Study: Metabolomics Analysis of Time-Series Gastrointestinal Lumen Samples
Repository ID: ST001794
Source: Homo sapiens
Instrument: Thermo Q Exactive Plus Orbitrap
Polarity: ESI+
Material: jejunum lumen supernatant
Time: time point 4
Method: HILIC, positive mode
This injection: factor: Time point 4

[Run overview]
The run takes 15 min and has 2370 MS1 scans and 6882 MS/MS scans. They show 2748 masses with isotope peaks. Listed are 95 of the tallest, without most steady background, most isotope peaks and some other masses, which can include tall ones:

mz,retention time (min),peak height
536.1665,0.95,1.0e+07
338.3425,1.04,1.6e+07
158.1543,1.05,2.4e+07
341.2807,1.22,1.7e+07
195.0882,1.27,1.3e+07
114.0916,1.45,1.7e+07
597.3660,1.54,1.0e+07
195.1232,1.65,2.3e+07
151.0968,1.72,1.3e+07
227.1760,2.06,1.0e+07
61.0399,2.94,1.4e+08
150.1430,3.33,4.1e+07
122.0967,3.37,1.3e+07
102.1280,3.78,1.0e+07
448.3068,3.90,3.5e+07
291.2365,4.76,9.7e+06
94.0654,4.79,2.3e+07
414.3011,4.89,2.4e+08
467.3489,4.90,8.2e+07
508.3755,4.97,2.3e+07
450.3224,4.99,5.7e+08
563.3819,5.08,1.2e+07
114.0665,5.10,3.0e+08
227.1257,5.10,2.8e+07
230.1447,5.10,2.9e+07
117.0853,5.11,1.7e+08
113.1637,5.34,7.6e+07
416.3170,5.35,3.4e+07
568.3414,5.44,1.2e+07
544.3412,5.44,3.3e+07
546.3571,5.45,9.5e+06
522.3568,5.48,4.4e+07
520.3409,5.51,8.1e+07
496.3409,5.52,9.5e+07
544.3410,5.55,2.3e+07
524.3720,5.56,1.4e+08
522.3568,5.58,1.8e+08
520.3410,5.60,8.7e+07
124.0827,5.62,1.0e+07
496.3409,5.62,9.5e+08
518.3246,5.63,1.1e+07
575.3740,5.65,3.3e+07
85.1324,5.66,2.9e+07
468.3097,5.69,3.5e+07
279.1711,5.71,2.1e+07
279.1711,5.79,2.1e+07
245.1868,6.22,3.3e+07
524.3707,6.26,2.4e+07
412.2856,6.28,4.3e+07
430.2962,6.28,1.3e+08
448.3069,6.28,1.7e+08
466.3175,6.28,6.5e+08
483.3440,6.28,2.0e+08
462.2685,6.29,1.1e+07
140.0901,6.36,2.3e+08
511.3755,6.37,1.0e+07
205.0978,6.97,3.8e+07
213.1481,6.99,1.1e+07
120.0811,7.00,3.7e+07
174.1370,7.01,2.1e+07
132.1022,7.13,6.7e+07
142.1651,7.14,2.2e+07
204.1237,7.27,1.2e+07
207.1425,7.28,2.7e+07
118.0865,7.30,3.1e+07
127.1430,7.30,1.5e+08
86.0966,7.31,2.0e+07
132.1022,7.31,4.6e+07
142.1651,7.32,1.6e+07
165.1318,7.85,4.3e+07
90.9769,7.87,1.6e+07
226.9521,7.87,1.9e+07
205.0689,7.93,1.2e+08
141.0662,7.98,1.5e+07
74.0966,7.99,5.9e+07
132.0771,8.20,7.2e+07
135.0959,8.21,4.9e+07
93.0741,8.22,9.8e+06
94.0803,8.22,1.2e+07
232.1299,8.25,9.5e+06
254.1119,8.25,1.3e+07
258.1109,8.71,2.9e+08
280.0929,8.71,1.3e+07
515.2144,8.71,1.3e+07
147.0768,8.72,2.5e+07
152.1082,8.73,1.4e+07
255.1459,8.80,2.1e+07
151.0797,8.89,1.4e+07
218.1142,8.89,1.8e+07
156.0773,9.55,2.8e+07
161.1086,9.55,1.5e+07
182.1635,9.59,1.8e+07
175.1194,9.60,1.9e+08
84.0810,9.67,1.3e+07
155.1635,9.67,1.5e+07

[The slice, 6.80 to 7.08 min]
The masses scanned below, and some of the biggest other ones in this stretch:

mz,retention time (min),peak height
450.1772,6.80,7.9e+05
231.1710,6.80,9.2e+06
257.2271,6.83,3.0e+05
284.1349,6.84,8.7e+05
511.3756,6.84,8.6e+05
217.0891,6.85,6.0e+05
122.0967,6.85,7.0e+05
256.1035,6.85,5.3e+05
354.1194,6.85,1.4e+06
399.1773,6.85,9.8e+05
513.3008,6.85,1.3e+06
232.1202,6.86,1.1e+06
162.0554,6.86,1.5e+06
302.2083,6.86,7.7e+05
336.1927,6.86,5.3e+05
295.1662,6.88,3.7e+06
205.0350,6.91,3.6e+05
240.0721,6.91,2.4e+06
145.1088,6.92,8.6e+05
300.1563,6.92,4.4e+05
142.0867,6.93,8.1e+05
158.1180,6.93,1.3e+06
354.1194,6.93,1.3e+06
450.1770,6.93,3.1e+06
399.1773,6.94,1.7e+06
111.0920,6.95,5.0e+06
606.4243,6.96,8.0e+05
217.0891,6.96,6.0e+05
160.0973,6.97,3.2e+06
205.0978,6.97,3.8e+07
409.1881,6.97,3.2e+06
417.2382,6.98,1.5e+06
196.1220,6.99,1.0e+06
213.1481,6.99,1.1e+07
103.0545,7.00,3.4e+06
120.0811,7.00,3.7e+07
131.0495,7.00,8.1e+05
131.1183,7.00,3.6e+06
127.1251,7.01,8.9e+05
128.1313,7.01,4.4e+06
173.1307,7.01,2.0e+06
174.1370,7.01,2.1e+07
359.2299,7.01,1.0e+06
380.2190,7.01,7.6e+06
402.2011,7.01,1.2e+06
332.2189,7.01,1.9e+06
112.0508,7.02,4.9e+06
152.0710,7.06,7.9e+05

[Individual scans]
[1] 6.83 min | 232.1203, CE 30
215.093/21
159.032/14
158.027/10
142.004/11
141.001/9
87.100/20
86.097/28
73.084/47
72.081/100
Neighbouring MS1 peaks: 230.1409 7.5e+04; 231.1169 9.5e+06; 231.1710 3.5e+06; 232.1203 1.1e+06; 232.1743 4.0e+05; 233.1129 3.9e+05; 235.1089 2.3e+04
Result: Mass differences fit NH3 to 215.093. Low-mass fragments fit 86.097 C5H12N+, 72.081 C4H10N+.

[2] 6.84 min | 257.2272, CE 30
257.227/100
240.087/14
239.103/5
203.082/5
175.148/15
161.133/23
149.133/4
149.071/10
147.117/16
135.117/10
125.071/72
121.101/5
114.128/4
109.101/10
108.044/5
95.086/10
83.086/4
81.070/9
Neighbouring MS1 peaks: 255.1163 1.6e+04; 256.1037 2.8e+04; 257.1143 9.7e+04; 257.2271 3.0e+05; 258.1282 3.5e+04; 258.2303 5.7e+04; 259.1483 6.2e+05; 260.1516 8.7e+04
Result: Tentative composition C19H29+.

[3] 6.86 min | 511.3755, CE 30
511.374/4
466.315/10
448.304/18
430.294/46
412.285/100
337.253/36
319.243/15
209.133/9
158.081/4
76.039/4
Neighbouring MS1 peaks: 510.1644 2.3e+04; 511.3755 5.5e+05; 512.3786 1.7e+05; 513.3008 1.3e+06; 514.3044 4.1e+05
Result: Ion C28H51N2O6+, likely [M+NH4]+ of C28H47NO6; structure open.

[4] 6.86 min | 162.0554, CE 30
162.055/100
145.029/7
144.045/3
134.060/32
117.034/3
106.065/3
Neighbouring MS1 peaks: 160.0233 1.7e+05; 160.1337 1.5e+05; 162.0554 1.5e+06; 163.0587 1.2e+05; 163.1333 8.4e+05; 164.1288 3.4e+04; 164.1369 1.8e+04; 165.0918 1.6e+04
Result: The ion is C9H8NO2+. May be an in-source fragment.
Peak assignments:
- 106.065 = C7H8N+ (C2O2 lost)
- 117.034 = C8H5O+ (CH3NO lost)
- 134.060 = C8H8NO+ (CO lost)
- 144.045 = C9H6NO+ (H2O lost)
- 145.029 = C9H5O2+ (NH3 lost)
- 162.055 = C9H8NO2+ precursor

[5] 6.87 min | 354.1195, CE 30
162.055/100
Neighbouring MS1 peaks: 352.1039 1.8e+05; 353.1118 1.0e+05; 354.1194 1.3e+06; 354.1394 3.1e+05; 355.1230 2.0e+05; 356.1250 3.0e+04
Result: [M+H]+ of C16H19NO8; a weak lead is Nc1cc(C=CC(=O)OC2CC(O)(C(=O)O)CC(O)C2O)ccc1O or something close to it.
Candidates for C16H19NO8 [M+H]+, with the chance of each:
- Nc1cc(C=CC(=O)OC2CC(O)(C(=O)O)CC(O)C2O)ccc1O 0.16
- Nc1ccc(C=CC(=O)OC2CC(O)(C(=O)O)CC(O)C2O)cc1O 0.08
- other 0.76
Peak assignments:
- 162.055 = C9H8NO2+ (C7H12O6 lost)

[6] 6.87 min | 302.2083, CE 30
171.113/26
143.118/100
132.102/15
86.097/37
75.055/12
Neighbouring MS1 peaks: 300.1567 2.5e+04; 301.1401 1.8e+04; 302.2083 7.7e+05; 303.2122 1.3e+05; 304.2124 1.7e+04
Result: Ion C14H28N3O4+, likely [M+H]+ of C14H27N3O4; structure open.
Candidates for C14H27N3O4 [M+H]+, with the chance of each:
- Gly-Ile-Ile, CCC(C)C(NC(=O)C(NC(=O)CN)C(C)CC)C(=O)O 0.17
- Gly-Leu-Ile, CCC(C)C(NC(=O)C(CC(C)C)NC(=O)CN)C(=O)O 0.05
- Gly-Ile-Leu, CCC(C)C(NC(=O)CN)C(=O)NC(CC(C)C)C(=O)O 0.04
- other 0.74
Peak assignments:
- 75.055 = C2H7N2O+
- 86.097 = C5H12N+
- 132.102 = C6H14NO2+ (C8H14N2O2 lost)
- 143.118 = C7H15N2O+ (C7H13NO3 lost)
- 171.113 = C8H15N2O2+ (C6H13NO2 lost)

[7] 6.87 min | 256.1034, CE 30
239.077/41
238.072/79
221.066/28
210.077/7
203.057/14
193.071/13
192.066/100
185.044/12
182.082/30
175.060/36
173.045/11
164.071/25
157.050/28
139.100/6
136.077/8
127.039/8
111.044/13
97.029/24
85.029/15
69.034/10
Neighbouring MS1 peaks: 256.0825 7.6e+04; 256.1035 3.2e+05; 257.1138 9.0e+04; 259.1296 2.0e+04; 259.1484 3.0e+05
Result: The ion is C8H18NO8+. This ion alone may not settle the call.

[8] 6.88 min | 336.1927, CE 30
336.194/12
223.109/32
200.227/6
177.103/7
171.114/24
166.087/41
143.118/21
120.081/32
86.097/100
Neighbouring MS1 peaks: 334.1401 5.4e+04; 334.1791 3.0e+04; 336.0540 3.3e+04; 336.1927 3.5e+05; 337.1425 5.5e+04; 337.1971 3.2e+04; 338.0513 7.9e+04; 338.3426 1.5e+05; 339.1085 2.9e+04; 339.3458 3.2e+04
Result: [M+H]+ of C17H25N3O4; a weak lead is Ile-Gly-Phe, CCC(C)C(N)C(=O)NCC(=O)NC(Cc1ccccc1)C(=O)O or something close to it. Likely class: Polypeptides.
Peak assignments:
- 86.097 = C5H12N+
- 120.081 = C8H10N+
- 143.118 = C7H15N2O+ (C10H11NO3 lost)
- 166.087 = C9H12NO2+ (C8H14N2O2 lost)
- 171.114 = C8H15N2O2+ (C9H11NO2 lost)
- 177.103 = C10H13N2O+ (C7H13NO3 lost)
- 223.109 = C11H15N2O3+ (C6H11NO lost)
- 336.194 = C17H26N3O4+ precursor

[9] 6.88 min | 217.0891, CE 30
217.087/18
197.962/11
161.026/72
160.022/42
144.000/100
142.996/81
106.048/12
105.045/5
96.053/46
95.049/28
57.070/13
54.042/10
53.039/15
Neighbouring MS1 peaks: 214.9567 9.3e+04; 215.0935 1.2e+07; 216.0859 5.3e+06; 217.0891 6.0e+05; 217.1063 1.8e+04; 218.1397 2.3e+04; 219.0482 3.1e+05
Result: Probably not a sample metabolite as such: magnesium adduct ion, MgC4H16N3O4Na+.

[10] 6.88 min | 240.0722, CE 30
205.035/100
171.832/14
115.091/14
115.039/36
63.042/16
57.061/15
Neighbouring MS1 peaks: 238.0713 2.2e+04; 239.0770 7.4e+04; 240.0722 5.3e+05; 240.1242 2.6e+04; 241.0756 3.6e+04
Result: Mass differences fit H2O + NH3 to 205.035.

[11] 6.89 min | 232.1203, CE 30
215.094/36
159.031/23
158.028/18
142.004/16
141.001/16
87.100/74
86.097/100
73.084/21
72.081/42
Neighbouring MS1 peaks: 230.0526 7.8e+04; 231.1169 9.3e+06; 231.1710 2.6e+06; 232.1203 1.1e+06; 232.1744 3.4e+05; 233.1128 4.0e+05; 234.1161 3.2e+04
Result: Mass differences fit NH3 to 215.094. Low-mass fragments fit 86.097 C5H12N+, 72.081 C4H10N+.

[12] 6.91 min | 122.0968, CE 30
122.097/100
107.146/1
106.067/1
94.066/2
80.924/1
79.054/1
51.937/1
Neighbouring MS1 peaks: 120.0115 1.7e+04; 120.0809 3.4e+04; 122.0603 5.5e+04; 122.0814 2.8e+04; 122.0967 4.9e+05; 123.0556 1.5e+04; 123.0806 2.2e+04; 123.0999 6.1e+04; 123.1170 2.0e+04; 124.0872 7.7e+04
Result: The ion is C8H12N+. This scan alone may not settle the call.

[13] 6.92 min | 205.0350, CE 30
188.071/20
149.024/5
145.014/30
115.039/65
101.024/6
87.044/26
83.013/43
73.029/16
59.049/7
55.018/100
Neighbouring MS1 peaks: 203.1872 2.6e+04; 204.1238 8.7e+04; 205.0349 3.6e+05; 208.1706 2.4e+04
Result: The ion is C7H9O7+.
Peak assignments:
- 55.018 = C3H3O+ (C4H6O6 lost)
- 59.049 = C3H7O+ (C4H2O6 lost)
- 73.029 = C3H5O2+ (C4H4O5 lost)
- 83.013 = C4H3O2+ (C3H6O5 lost)
- 87.044 = C4H7O2+ (C3H2O5 lost)
- 101.024 = C4H5O3+ (C3H4O4 lost)
- 115.039 = C5H7O3+ (C2H2O4 lost)
- 145.014 = C5H5O5+ (C2H4O2 lost)

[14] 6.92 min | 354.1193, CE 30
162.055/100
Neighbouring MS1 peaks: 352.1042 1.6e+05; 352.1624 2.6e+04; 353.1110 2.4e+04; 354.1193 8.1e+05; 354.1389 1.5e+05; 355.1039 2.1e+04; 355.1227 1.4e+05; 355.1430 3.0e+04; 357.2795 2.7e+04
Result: The ion is C16H20NO8+.
Peak assignments:
- 162.055 = C9H8NO2+ (C7H12O6 lost)

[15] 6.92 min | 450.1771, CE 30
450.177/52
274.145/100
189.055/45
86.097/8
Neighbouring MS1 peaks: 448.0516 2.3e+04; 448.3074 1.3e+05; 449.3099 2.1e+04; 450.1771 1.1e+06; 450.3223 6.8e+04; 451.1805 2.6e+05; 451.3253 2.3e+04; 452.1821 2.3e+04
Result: The ion is C22H28NO9+.
Peak assignments:
- 86.097 = C5H12N+
- 189.055 = C11H9O3+
- 274.145 = C16H20NO3+ (C6H8O6 lost)
- 450.177 = C22H28NO9+ precursor

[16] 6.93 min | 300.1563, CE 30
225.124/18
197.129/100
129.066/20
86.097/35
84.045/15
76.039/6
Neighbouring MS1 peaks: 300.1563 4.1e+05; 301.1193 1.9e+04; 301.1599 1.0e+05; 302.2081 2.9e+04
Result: Ion C13H22N3O5+, likely [M+H]+ of C13H21N3O5; structure open.
Peak assignments:
- 76.039 = C2H6NO2+
- 84.045 = C4H6NO+
- 86.097 = C5H12N+
- 129.066 = C5H9N2O2+ (C8H13NO3 lost)
- 197.129 = C10H17N2O2+ (C3H5NO3 lost)
- 225.124 = C11H17N2O3+ (C2H5NO2 lost)

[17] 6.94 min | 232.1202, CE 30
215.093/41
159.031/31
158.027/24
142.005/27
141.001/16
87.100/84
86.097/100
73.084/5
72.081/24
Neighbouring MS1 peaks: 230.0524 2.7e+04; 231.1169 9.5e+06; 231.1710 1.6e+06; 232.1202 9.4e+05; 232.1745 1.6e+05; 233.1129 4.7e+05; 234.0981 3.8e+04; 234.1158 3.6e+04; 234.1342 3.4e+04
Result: Mass differences fit NH3 to 215.093. Low-mass fragments fit 86.097 C5H12N+, 72.081 C4H10N+.

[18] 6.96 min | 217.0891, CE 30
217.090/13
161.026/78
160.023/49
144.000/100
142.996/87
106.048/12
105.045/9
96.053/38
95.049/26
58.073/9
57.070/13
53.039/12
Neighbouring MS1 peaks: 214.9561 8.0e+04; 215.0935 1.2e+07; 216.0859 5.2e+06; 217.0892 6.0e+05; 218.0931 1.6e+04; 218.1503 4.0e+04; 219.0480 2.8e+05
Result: Probably not a sample metabolite as such: magnesium adduct ion, MgC4H16N3O4Na+.

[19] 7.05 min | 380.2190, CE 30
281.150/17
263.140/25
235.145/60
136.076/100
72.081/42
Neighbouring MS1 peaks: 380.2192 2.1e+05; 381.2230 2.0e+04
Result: [M+H]+ of C19H29N3O5; a weak lead is Val-tyr-val, CC(C)C(N)C(=O)NC(Cc1ccc(O)cc1)C(=O)NC(C(=O)O)C(C)C or something close to it.
Peak assignments:
- 72.081 = C4H10N+
- 136.076 = C8H10NO+
- 235.145 = C13H19N2O2+ (C6H11NO3 lost)
- 263.140 = C14H19N2O3+ (C5H11NO2 lost)
- 281.150 = C14H21N2O4+ (C5H9NO lost)

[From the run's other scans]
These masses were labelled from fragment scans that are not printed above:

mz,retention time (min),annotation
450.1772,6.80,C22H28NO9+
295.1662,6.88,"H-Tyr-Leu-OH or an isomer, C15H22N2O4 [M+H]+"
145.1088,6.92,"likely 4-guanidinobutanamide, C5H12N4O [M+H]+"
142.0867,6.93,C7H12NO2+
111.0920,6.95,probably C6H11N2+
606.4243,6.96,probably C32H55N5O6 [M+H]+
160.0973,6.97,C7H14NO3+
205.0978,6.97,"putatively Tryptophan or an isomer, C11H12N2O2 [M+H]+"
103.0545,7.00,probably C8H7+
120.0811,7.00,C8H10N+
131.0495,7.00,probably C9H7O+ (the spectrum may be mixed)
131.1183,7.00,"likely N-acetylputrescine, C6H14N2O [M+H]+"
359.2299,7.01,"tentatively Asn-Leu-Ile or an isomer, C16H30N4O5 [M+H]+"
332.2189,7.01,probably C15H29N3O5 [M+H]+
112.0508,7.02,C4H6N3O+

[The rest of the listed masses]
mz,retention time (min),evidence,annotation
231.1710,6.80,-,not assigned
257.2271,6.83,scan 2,tentatively C19H29+
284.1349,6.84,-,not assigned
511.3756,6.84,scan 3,probably C28H47NO6 [M+NH4]+
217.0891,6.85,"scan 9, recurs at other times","probably a magnesium adduct ion (perhaps background, or a peak's tail)"
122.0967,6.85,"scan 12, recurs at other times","probably C8H12N+ (perhaps background, or a peak's tail)"
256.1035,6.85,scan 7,probably C8H18NO8+
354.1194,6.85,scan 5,"tentatively Nc1cc(C=CC(=O)OC2CC(O)(C(=O)O)CC(O)C2O)ccc1O or an isomer, C16H19NO8 [M+H]+"
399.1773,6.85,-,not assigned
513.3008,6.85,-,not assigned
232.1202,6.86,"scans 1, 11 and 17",not assigned
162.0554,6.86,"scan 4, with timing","C9H8NO2+, probably an in-source fragment of the molecule that gives 354.1194 (tentatively Nc1cc(C=CC(=O)OC2CC(O)(C(=O)O)CC(O)C2O)ccc1O or an isomer)"
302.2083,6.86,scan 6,probably C14H27N3O4 [M+H]+
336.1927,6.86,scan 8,"tentatively Ile-Gly-Phe or an isomer, C17H25N3O4 [M+H]+"
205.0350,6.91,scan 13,C7H9O7+
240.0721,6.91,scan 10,not assigned
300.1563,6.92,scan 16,probably C13H21N3O5 [M+H]+
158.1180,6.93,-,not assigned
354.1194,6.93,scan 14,C16H20NO8+
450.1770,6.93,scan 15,C22H28NO9+
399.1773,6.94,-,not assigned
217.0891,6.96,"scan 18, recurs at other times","probably a magnesium adduct ion (perhaps background, or a peak's tail)"
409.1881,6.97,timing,probably [2M+H]+ of the molecule that gives 205.0978 (putatively Tryptophan or an isomer)
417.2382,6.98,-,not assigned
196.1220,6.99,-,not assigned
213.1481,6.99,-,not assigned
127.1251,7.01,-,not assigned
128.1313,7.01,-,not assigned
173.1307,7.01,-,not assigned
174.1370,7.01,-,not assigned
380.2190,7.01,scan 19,"tentatively Val-tyr-val or an isomer, C19H29N3O5 [M+H]+"
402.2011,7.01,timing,probably [M+Na]+ of the molecule that gives 380.2190 (tentatively Val-tyr-val or an isomer)
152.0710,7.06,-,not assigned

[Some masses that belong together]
- At 6.85 min, 2 masses probably come from one molecule, tentatively Nc1cc(C=CC(=O)OC2CC(O)(C(=O)O)CC(O)C2O)ccc1O or an isomer (C16H19NO8): 354.1194 [M+H]+ and 162.0554 fragment.
- At 6.97 min, 2 masses probably come from one molecule, putatively Tryptophan or an isomer (C11H12N2O2): 205.0978 [M+H]+ and 409.1881 [2M+H]+.
- At 7.01 min, 2 masses probably come from one molecule, tentatively Val-tyr-val or an isomer (C19H29N3O5): 380.2190 [M+H]+ and 402.2011 [M+Na]+.